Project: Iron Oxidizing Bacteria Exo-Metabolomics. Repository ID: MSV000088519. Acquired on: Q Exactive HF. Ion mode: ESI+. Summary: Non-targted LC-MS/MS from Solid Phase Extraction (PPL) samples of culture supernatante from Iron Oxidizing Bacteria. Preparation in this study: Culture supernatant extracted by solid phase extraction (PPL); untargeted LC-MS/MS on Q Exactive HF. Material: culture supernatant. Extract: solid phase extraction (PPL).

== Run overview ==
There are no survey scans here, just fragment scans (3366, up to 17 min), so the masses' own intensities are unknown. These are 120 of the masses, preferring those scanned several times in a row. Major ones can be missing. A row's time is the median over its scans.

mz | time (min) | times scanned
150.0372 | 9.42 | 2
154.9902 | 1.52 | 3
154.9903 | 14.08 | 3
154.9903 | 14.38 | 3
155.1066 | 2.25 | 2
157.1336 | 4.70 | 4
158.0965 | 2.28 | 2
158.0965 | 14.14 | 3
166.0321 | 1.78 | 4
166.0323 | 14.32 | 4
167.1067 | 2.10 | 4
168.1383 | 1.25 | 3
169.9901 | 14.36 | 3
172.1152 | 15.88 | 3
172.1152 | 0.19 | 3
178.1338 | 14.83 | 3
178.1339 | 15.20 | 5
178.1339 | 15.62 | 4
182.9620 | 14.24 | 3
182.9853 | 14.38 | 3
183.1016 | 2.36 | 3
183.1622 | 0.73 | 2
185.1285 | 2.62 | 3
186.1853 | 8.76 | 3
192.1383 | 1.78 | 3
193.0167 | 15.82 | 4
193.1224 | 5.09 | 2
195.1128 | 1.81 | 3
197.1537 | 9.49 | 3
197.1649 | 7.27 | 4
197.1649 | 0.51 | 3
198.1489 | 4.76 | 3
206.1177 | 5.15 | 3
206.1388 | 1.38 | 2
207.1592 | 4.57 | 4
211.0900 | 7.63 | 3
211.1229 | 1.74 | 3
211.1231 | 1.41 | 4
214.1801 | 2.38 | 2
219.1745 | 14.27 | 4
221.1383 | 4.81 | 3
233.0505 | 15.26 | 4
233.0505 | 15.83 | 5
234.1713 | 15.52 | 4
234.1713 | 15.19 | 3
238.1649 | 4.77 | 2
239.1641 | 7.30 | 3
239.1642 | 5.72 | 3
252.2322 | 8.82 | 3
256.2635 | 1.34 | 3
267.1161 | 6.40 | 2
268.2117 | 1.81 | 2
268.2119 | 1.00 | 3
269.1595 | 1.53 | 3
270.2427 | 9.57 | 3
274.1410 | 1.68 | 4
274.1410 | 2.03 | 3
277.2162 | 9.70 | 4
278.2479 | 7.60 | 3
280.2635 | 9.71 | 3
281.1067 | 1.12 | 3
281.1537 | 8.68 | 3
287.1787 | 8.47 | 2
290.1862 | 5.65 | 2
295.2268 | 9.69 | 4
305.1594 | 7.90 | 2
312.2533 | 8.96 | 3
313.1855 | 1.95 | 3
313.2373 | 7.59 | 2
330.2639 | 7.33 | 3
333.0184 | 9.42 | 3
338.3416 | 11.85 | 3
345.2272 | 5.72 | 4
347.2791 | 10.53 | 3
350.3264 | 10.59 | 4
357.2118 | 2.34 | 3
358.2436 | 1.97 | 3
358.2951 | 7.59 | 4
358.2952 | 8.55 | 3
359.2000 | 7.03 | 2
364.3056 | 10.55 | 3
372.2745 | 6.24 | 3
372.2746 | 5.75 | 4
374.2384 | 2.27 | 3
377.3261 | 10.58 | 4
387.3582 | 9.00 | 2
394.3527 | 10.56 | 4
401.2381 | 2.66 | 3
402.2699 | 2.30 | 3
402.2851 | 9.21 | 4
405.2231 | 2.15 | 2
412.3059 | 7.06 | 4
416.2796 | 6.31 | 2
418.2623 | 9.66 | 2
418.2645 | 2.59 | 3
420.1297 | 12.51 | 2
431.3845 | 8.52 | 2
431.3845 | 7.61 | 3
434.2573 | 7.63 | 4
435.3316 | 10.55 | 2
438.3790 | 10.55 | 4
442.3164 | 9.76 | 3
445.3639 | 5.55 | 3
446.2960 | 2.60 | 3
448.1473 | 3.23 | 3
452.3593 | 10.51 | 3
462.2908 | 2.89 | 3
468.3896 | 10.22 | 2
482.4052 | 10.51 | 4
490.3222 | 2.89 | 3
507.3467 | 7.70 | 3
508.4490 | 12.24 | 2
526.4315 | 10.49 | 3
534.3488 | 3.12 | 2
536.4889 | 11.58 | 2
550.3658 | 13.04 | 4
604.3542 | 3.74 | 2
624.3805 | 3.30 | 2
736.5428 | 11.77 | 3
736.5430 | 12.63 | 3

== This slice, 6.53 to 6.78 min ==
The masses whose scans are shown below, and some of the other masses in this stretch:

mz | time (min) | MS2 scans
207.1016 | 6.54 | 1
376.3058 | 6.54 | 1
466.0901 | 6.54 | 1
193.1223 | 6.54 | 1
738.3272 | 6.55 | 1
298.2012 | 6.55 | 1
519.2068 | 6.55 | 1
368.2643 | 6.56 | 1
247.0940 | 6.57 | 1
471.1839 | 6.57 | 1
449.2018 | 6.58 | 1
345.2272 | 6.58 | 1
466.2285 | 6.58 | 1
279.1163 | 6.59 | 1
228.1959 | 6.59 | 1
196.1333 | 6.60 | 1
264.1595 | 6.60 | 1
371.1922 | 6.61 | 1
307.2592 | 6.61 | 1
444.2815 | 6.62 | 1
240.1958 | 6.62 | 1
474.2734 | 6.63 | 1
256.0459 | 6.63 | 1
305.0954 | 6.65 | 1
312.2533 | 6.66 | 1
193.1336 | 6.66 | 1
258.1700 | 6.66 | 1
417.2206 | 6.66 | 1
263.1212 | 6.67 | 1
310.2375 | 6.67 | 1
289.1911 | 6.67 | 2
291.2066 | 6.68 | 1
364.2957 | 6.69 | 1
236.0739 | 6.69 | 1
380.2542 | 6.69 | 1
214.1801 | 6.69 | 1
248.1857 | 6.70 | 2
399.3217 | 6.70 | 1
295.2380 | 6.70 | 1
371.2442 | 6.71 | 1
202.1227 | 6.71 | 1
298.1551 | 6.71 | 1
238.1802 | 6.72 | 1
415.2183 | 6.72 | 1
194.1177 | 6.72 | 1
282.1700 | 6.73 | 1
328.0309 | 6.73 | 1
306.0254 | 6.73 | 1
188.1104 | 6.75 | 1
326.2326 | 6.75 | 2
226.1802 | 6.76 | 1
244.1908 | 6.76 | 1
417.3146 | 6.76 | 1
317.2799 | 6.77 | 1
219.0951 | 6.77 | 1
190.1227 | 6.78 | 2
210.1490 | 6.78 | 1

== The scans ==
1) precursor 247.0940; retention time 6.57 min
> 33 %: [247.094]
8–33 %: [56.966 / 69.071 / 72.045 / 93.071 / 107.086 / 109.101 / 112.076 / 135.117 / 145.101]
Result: Best ion formula, uncertain: C12H16NaO4+.
Peaks: 69.071 C5H9+; 93.071 C7H9+; 107.086 C8H11+; 109.101 C8H13+; 135.117 C10H15+; 145.101 C11H13+; 247.094 C12H16NaO4+ (precursor)

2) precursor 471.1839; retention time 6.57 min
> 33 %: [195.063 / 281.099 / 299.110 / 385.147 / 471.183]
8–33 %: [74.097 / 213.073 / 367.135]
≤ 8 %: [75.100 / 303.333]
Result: Likely CC(O)CC(=O)OC(C)CC(=O)OC(C)CC(=O)OC(C)CC(=O)OC(C)CC(=O)O (C20H32O11, [M+Na]+).

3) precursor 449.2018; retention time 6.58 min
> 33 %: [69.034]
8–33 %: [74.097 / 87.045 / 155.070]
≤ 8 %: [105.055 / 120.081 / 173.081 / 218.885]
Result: Elutes with scan 2, and the two masses fit one molecule, C20H32O11, as [M+Na]+ there and [M+H]+ here. Likely CC(O)CC(=O)OC(C)CC(=O)OC(C)CC(=O)OC(C)CC(=O)OC(C)CC(=O)O (C20H32O11, [M+H]+).
Peaks: 69.034 C4H5O+; 87.045 C4H7O2+; 105.055 C4H9O3+; 155.070 C8H11O3+; 173.081 C8H13O4+
Chance of each structure for C20H32O11 [M+H]+: CC(O)CC(=O)OC(C)CC(=O)OC(C)CC(=O)OC(C)CC(=O)OC(C)CC(=O)O 0.76; something else 0.24

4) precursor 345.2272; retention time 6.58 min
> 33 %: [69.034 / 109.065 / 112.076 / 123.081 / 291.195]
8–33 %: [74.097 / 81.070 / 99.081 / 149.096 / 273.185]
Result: Likely formula C18H32O6 ([M+H]+, ion C18H33O6+).
Peaks: 69.034 C4H5O+; 81.070 C6H9+; 99.081 C6H11O+; 109.065 C7H9O+; 123.081 C8H11O+; 149.096 C10H13O+; 273.185 C18H25O2+; 291.195 C18H27O3+
Chance of each structure for C18H32O6 [M+H]+: delta14-9-PhytoF, CCC(O)C=CC(O)C1CC(O)C(CCCCCCCC(=O)O)O1 0.08; FA 18:2+4O, CCC(O)C1CC(O)C(C=CC(O)CCCCCCCC(=O)O)O1 0.05; delta14-10-PhytoF, CCC(O)C=CC1OC(C(O)CCCCCCCC(=O)O)CC1O 0.04; something else 0.83

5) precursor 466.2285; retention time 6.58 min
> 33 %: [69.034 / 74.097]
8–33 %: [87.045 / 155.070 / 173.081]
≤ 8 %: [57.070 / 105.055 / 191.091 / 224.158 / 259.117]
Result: Comes out with scan 2, and together they fit one molecule, C20H32O11, as [M+Na]+ there and [M+NH4]+ here. So this ion is probably C20H36NO11+.
Peaks: 69.034 C4H5O+; 87.045 C4H7O2+; 105.055 C4H9O3+; 155.070 C8H11O3+; 173.081 C8H13O4+

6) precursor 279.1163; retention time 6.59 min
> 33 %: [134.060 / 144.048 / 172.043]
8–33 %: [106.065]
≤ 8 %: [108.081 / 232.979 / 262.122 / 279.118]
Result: Likely formula C14H18N2O2S ([M+H]+, ion C14H19N2O2S+).
Peaks: 106.065 C7H8N+; 108.081 C7H10N+; 134.060 C8H8NO+; 144.048 C6H10NOS+; 172.043 C7H10NO2S+; 279.118 C14H19N2O2S+ (precursor)

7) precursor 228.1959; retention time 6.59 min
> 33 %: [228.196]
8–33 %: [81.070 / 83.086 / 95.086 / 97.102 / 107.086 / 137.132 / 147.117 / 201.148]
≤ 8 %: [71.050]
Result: Likely formula C13H25NO2 ([M+H]+, ion C13H26NO2+).
Peaks: 71.050 C4H7O+; 81.070 C6H9+; 83.086 C6H11+; 95.086 C7H11+; 97.102 C7H13+; 107.086 C8H11+; 137.132 C10H17+; 147.117 C11H15+; 228.196 C13H26NO2+ (precursor)
Chance of each structure for C13H25NO2 [M+H]+: CC(=O)CCCCCCCCC(=O)N(C)C (in silico) 0.12; something else 0.88

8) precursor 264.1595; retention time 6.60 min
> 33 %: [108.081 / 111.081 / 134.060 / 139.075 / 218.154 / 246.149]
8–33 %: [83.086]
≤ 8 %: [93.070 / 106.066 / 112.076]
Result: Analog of 3-[N-(4-methylphenyl)carbamoyl]propanoic acid (Cc1ccc(NC(=O)CCC(=O)O)cc1); mass difference +56.0626, +C4H8. Likely C15H21NO3, observed as [M+H]+. The scaffold is a hypothesis.
Peaks: 106.066 C7H8N+; 108.081 C7H10N+; 111.081 C7H11O+; 134.060 C8H8NO+; 218.154 C14H20NO+; 246.149 C15H20NO2+

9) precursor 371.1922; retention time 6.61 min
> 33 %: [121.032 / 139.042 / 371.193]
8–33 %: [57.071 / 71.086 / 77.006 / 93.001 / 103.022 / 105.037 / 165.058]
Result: Best ion formula, uncertain: C16H35O5S2+.
Peaks: 57.071 C4H9+; 71.086 C5H11+; 77.006 C2H5OS+; 93.001 C2H5O2S+; 103.022 C4H7OS+; 105.037 C4H9OS+; 121.032 C4H9O2S+; 139.042 C4H11O3S+; 165.058 C6H13O3S+; 371.193 C16H35O5S2+ (precursor)

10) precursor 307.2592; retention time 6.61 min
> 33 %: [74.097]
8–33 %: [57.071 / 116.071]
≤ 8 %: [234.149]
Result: Ranked ion formulas (unconfirmed): C15H35N2O4+, score 0.72. Assuming C15H35N2O4+: assigned ions: 116.071 C5H10NO2+, 74.097 C4H12N+, 57.071 C4H9+.

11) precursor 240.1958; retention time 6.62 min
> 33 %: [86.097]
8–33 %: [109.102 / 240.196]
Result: The ion is C14H26NO2+.
Peaks: 86.097 C5H12N+; 109.102 C8H13+; 240.196 C14H26NO2+ (precursor)
Chance of each structure for C14H25NO2 [M+H]+: 2-(1-piperidin-1-ylcycloheptyl)acetic acid, O=C(O)CC1(N2CCCCC2)CCCCCC1 0.09; CC(=O)CCCCCCC(=O)N1CCCCC1 (in silico) 0.04; something else 0.87

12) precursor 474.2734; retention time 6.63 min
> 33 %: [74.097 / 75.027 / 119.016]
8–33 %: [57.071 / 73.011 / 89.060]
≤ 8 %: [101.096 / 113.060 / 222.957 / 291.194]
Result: By mass alone: 101.096 C6H13O+, 89.060 C4H9O2+, 74.097 C4H12N+. Ranked ion formulas (unconfirmed): C20H44NO9S+, score 0.14.

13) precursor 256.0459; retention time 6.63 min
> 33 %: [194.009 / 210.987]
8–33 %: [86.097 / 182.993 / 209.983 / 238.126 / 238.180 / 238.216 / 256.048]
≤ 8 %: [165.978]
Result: Ranked ion formulas (unconfirmed): C10H10NO7+, score 0.40.

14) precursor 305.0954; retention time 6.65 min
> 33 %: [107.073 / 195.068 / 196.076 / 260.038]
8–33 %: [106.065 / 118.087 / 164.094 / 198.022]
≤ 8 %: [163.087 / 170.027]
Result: Likely formula C15H16N2O3S ([M+H]+, ion C15H17N2O3S+).
Peaks: 106.065 C7H8N+; 107.073 C7H9N+•; 118.087 C5H12NO2+; 163.087 C9H11N2O+; 170.027 C7H8NO2S+; 195.068 C13H9NO+•; 196.076 C13H10NO+; 198.022 C8H8NO3S+; 260.038 C13H10NO3S+

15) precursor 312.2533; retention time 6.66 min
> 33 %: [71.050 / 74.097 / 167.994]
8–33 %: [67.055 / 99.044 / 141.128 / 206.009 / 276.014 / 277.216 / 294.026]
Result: Best ion formula, uncertain: C18H34NO3+.
Peaks: 67.055 C5H7+; 71.050 C4H7O+; 99.044 C5H7O2+; 141.128 C9H17O+; 277.216 C18H29O2+

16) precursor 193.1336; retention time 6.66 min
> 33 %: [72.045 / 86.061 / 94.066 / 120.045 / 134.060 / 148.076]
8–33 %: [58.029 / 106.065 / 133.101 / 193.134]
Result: Likely formula C11H16N2O ([M+H]+, ion C11H17N2O+).
Peaks: 58.029 C2H4NO+; 72.045 C3H6NO+; 86.061 C4H8NO+; 94.066 C6H8N+; 106.065 C7H8N+; 120.045 C7H6NO+; 133.101 C10H13+; 134.060 C8H8NO+; 148.076 C9H10NO+; 193.134 C11H17N2O+ (precursor)

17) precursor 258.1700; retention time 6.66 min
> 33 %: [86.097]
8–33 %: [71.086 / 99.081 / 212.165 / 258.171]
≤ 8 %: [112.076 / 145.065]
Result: Likely formula C13H23NO4 ([M+H]+, ion C13H24NO4+). Likely class: Carboxylic acids and derivatives.
Peaks: 71.086 C5H11+; 86.097 C5H12N+; 99.081 C6H11O+; 212.165 C12H22NO2+; 258.171 C13H24NO4+ (precursor)
Chance of each structure for C13H23NO4 [M+H]+: CCCCCC(=O)C(=O)NC(CC(C)C)C(=O)O (in silico) 0.08; CCCCCC(=O)C(=O)NC(C(=O)O)C(C)CC (in silico) 0.04; something else 0.88

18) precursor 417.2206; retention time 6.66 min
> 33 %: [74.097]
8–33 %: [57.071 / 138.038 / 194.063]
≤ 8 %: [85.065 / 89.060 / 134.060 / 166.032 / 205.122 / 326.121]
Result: By mass alone: 74.097 C4H12N+. Ranked ion formulas (unconfirmed): C23H33N2O3S+, score 0.40.

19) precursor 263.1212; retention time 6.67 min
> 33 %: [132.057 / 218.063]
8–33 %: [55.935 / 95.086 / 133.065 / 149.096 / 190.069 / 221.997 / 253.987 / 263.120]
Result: Best ion formula, uncertain: C14H19N2OS+.
Peaks: 95.086 C7H11+; 132.057 C9H8O+•; 133.065 C9H9O+; 149.096 C10H13O+; 190.069 C11H12NS+; 218.063 C12H12NOS+; 263.120 C14H19N2OS+ (precursor)

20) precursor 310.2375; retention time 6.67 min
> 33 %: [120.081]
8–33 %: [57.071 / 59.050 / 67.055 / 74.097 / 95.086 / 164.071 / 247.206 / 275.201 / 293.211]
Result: The ion is C18H32NO3+.
Peaks: 57.071 C4H9+; 59.050 C3H7O+; 67.055 C5H7+; 95.086 C7H11+; 164.071 C9H10NO2+; 247.206 C17H27O+; 275.201 C18H27O2+

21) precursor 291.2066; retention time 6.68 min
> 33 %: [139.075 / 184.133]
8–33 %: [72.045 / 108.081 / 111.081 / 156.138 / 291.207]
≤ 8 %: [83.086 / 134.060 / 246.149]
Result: Likely formula C17H26N2O2 ([M+H]+, ion C17H27N2O2+). Likely class: Benzene and substituted derivatives.
Peaks: 72.045 C3H6NO+; 83.086 C6H11+; 108.081 C7H10N+; 111.081 C7H11O+; 134.060 C8H8NO+; 139.075 C8H11O2+; 156.138 C9H18NO+; 184.133 C10H18NO2+; 246.149 C15H20NO2+; 291.207 C17H27N2O2+ (precursor)

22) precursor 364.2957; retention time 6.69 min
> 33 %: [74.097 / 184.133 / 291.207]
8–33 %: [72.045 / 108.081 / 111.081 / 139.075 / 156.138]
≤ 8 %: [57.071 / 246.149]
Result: C21H38N3O2+ fits the precursor's mass; [M+H]+ of C21H37N3O2. Structure not assigned.
Peaks: 57.071 C4H9+; 72.045 C3H6NO+; 74.097 C4H12N+; 108.081 C7H10N+; 111.081 C7H11O+; 139.075 C8H11O2+; 156.138 C9H18NO+; 184.133 C10H18NO2+; 291.207 C17H27N2O2+

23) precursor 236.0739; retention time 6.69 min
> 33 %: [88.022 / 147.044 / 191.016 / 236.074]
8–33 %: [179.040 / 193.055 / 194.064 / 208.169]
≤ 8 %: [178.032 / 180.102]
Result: The ion is C12H14NO2S+.
Peaks: 88.022 C3H6NS+; 147.044 C9H7O2+; 178.032 C9H8NOS+; 179.040 C9H9NOS+•; 191.016 C10H7O2S+; 193.055 C10H11NOS+•; 194.064 C10H12NOS+; 236.074 C12H14NO2S+ (precursor)

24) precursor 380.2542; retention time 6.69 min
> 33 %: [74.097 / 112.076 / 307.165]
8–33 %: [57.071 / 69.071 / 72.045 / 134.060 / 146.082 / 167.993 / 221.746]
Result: Celiprolol, CCN(CC)C(=O)Nc1ccc(OCC(O)CNC(C)(C)C)c(C(C)=O)c1; C20H33N3O4, [M+H]+. No standard was run.
Peaks: 57.071 C4H9+ from *C(C)(C)C; 69.071 C5H9+; 72.045 C3H6NO+; 74.097 C4H12N+; 112.076 C6H10NO+; 134.060 C8H8NO+; 146.082 C6H12NO3+; 307.165 C16H23N2O4+
Chance of each structure for C20H33N3O4 [M+H]+: Celiprolol, CCN(CC)C(=O)Nc1ccc(OCC(O)CNC(C)(C)C)c(C(C)=O)c1 0.92; something else 0.08

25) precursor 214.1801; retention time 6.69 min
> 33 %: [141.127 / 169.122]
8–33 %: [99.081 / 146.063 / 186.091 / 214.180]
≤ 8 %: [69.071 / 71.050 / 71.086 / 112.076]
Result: The ion is C12H24NO2+.
Peaks: 69.071 C5H9+; 71.050 C4H7O+; 71.086 C5H11+; 99.081 C6H11O+; 112.076 C6H10NO+; 141.127 C9H17O+; 169.122 C10H17O2+; 214.180 C12H24NO2+ (precursor)

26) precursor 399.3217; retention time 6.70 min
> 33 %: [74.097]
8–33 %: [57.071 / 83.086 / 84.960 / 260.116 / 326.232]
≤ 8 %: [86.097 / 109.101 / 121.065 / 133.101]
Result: Best ion formula, uncertain: C22H43N2O4+.
Peaks: 57.071 C4H9+; 74.097 C4H12N+; 83.086 C6H11+; 86.097 C5H12N+; 109.101 C8H13+; 121.065 C8H9O+; 133.101 C10H13+

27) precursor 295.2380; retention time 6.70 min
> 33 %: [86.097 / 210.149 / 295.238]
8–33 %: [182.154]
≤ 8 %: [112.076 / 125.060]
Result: Likely formula C17H30N2O2 ([M+H]+, ion C17H31N2O2+).
Peaks: 86.097 C5H12N+; 112.076 C6H10NO+; 182.154 C11H20NO+; 210.149 C12H20NO2+; 295.238 C17H31N2O2+ (precursor)
Chance of each structure for C17H30N2O2 [M+H]+: O=C(CCCCCC(=O)N1CCCCC1)N1CCCCC1 (in silico) 0.13; something else 0.87

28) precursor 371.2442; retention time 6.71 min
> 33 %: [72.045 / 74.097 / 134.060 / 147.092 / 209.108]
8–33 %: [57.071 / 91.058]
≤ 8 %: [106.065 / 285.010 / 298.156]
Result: By mass alone: 147.092 C9H11N2+, 74.097 C4H12N+, 72.045 C3H6NO+. Ranked ion formulas (unconfirmed): C21H31N4O2+, score 0.44.

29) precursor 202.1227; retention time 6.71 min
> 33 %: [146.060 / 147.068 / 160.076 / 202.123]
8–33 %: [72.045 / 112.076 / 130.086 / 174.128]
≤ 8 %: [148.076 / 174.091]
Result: The ion is C13H16NO+.
Peaks: 72.045 C3H6NO+; 112.076 C6H10NO+; 146.060 C9H8NO+; 147.068 C9H9NO+•; 148.076 C9H10NO+; 160.076 C10H10NO+; 174.091 C11H12NO+; 174.128 C12H16N+; 202.123 C13H16NO+ (precursor)

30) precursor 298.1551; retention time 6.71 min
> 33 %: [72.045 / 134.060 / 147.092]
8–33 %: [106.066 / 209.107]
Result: Likely formula C17H19N3O2 ([M+H]+, ion C17H20N3O2+).
Peaks: 72.045 C3H6NO+; 106.066 C7H8N+; 134.060 C8H8NO+; 147.092 C9H11N2+; 209.107 C14H13N2+
Chance of each structure for C17H19N3O2 [M+H]+: CN(C)C(=O)N(C(=O)N(C)c1ccccc1)c1ccccc1 (in silico) 0.17; something else 0.83

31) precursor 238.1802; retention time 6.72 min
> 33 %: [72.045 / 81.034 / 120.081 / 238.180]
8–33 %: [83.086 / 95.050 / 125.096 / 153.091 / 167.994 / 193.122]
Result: Best ion formula, uncertain: C14H24NO2+.
Peaks: 72.045 C3H6NO+; 81.034 C5H5O+; 83.086 C6H11+; 95.050 C6H7O+; 120.081 C8H10N+; 125.096 C8H13O+; 153.091 C9H13O2+; 193.122 C12H17O2+; 238.180 C14H24NO2+ (precursor)

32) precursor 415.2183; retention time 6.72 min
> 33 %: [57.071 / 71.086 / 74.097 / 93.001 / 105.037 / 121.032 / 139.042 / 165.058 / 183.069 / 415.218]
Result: By mass alone: 74.097 C4H12N+, 71.086 C5H11+.

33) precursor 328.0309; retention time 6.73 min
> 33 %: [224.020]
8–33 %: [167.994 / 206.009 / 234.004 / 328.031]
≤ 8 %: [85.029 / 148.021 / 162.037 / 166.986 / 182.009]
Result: Ranked ion formulas (unconfirmed): C13H14NO5S2+, score 0.63; C9H12N3NaO7P+, score 0.36. The first would be C13H13NO5S2 as [M+H]+. Assuming C13H14NO5S2+: assigned ions: 234.004 C11H8NOS2+, 224.020 C10H10NOS2+, 162.037 C9H8NS+, 85.029 C4H5O2+.

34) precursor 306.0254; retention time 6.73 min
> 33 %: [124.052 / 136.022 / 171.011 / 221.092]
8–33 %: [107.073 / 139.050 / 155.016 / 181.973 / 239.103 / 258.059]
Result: Best ion formula, uncertain: C14H12NO3S2+.
Peaks: 124.052 C7H8O2+•; 136.022 C7H6NS+; 155.016 C7H7O2S+; 171.011 C7H7O3S+; 181.973 C7H4NOS2+; 258.059 C14H12NO2S+

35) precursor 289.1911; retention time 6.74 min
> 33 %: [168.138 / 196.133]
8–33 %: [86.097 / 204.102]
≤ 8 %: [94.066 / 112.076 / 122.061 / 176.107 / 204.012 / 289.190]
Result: Likely 6-oxo-N-phenyl-6-piperidin-1-ylhexanamide, O=C(CCCCC(=O)N1CCCCC1)Nc1ccccc1 (C17H24N2O2, [M+H]+).
Peaks: 86.097 C5H12N+ from *N1CCCCC1; 112.076 C6H10NO+ from *C(=O)N1CCCCC1; 168.138 C10H18NO+; 176.107 C11H14NO+ from *CCCCC(=O)Nc1ccccc1; 196.133 C11H18NO2+ from *C(=O)CCCCC(=O)N1CCCCC1; 204.102 C12H14NO2+ from *C(=O)CCCCC(=O)Nc1ccccc1; 289.190 C17H25N2O2+ (precursor)
Chance of each structure for C17H24N2O2 [M+H]+: 6-oxo-N-phenyl-6-piperidin-1-ylhexanamide, O=C(CCCCC(=O)N1CCCCC1)Nc1ccccc1 0.81; something else 0.19

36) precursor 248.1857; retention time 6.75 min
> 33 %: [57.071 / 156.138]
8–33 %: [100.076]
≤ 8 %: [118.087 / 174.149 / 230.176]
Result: Likely formula C12H25NO4 ([M+H]+, ion C12H26NO4+).
Peaks: 57.071 C4H9+; 100.076 C5H10NO+; 156.138 C9H18NO+; 174.149 C9H20NO2+

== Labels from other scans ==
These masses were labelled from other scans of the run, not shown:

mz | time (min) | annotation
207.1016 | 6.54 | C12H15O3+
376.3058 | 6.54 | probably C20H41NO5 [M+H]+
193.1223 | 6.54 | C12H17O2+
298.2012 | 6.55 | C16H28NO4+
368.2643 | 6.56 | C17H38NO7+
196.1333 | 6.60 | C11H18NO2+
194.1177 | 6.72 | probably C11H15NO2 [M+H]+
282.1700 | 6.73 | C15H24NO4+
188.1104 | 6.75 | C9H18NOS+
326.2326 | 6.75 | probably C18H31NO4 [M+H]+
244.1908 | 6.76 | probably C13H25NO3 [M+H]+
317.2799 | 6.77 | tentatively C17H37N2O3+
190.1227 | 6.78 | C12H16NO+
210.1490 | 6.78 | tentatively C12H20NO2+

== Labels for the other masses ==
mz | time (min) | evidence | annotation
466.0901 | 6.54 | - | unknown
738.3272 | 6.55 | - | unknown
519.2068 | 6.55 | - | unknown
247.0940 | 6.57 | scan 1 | tentatively C12H16NaO4+
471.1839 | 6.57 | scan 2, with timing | probably [M+Na]+ of the molecule that gives 449.2018 (C20H32O11)
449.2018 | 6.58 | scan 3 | likely CC(O)CC(=O)OC(C)CC(=O)OC(C)CC(=O)OC(C)CC(=O)OC(C)CC(=O)O, C20H32O11 [M+H]+
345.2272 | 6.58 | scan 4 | probably C18H32O6 [M+H]+
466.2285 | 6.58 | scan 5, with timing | probably [M+NH4]+ of the molecule that gives 449.2018 (C20H32O11)
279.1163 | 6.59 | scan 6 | probably C14H18N2O2S [M+H]+
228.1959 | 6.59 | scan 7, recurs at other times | probably C13H25NO2 [M+H]+ (perhaps background, or a peak's tail)
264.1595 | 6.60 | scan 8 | probably C15H21NO3 [M+H]+
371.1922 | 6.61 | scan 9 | tentatively C16H35O5S2+
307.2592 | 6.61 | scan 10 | unknown
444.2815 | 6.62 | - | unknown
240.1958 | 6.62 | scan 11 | C14H26NO2+
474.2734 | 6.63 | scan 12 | unknown
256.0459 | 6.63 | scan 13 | unknown
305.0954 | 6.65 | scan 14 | probably C15H16N2O3S [M+H]+
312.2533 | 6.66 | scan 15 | tentatively C18H34NO3+
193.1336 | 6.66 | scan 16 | probably C11H16N2O [M+H]+
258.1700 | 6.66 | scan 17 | probably C13H23NO4 [M+H]+
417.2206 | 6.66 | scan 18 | unknown
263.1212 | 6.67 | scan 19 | tentatively C14H19N2OS+
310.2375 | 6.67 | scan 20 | C18H32NO3+
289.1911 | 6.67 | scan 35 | likely 6-oxo-N-phenyl-6-piperidin-1-ylhexanamide, C17H24N2O2 [M+H]+
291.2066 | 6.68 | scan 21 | probably C17H26N2O2 [M+H]+
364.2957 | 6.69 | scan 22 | probably C21H37N3O2 [M+H]+
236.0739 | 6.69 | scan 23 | C12H14NO2S+
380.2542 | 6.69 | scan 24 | Celiprolol, C20H33N3O4 [M+H]+
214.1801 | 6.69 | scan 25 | C12H24NO2+
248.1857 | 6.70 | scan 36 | probably C12H25NO4 [M+H]+
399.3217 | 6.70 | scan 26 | tentatively C22H43N2O4+
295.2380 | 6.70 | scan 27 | probably C17H30N2O2 [M+H]+
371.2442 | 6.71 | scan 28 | unknown
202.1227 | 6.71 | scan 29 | C13H16NO+
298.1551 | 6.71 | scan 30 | probably C17H19N3O2 [M+H]+
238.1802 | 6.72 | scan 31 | tentatively C14H24NO2+
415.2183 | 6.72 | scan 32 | unknown
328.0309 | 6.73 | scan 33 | unknown
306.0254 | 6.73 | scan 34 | tentatively C14H12NO3S2+
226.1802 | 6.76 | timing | probably [M+H-H2O]+ of the molecule that gives 244.1908 (C13H25NO3)
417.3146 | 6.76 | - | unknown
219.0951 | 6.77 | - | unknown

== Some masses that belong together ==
- At 6.58 min, 3 masses probably come from one molecule, likely CC(O)CC(=O)OC(C)CC(=O)OC(C)CC(=O)OC(C)CC(=O)OC(C)CC(=O)O (C20H32O11): 449.2018 [M+H]+, 471.1839 [M+Na]+ and 466.2285 [M+NH4]+.
- At 6.76 min, 2 masses probably come from one molecule, C13H25NO3: 244.1908 [M+H]+ and 226.1802 [M+H-H2O]+.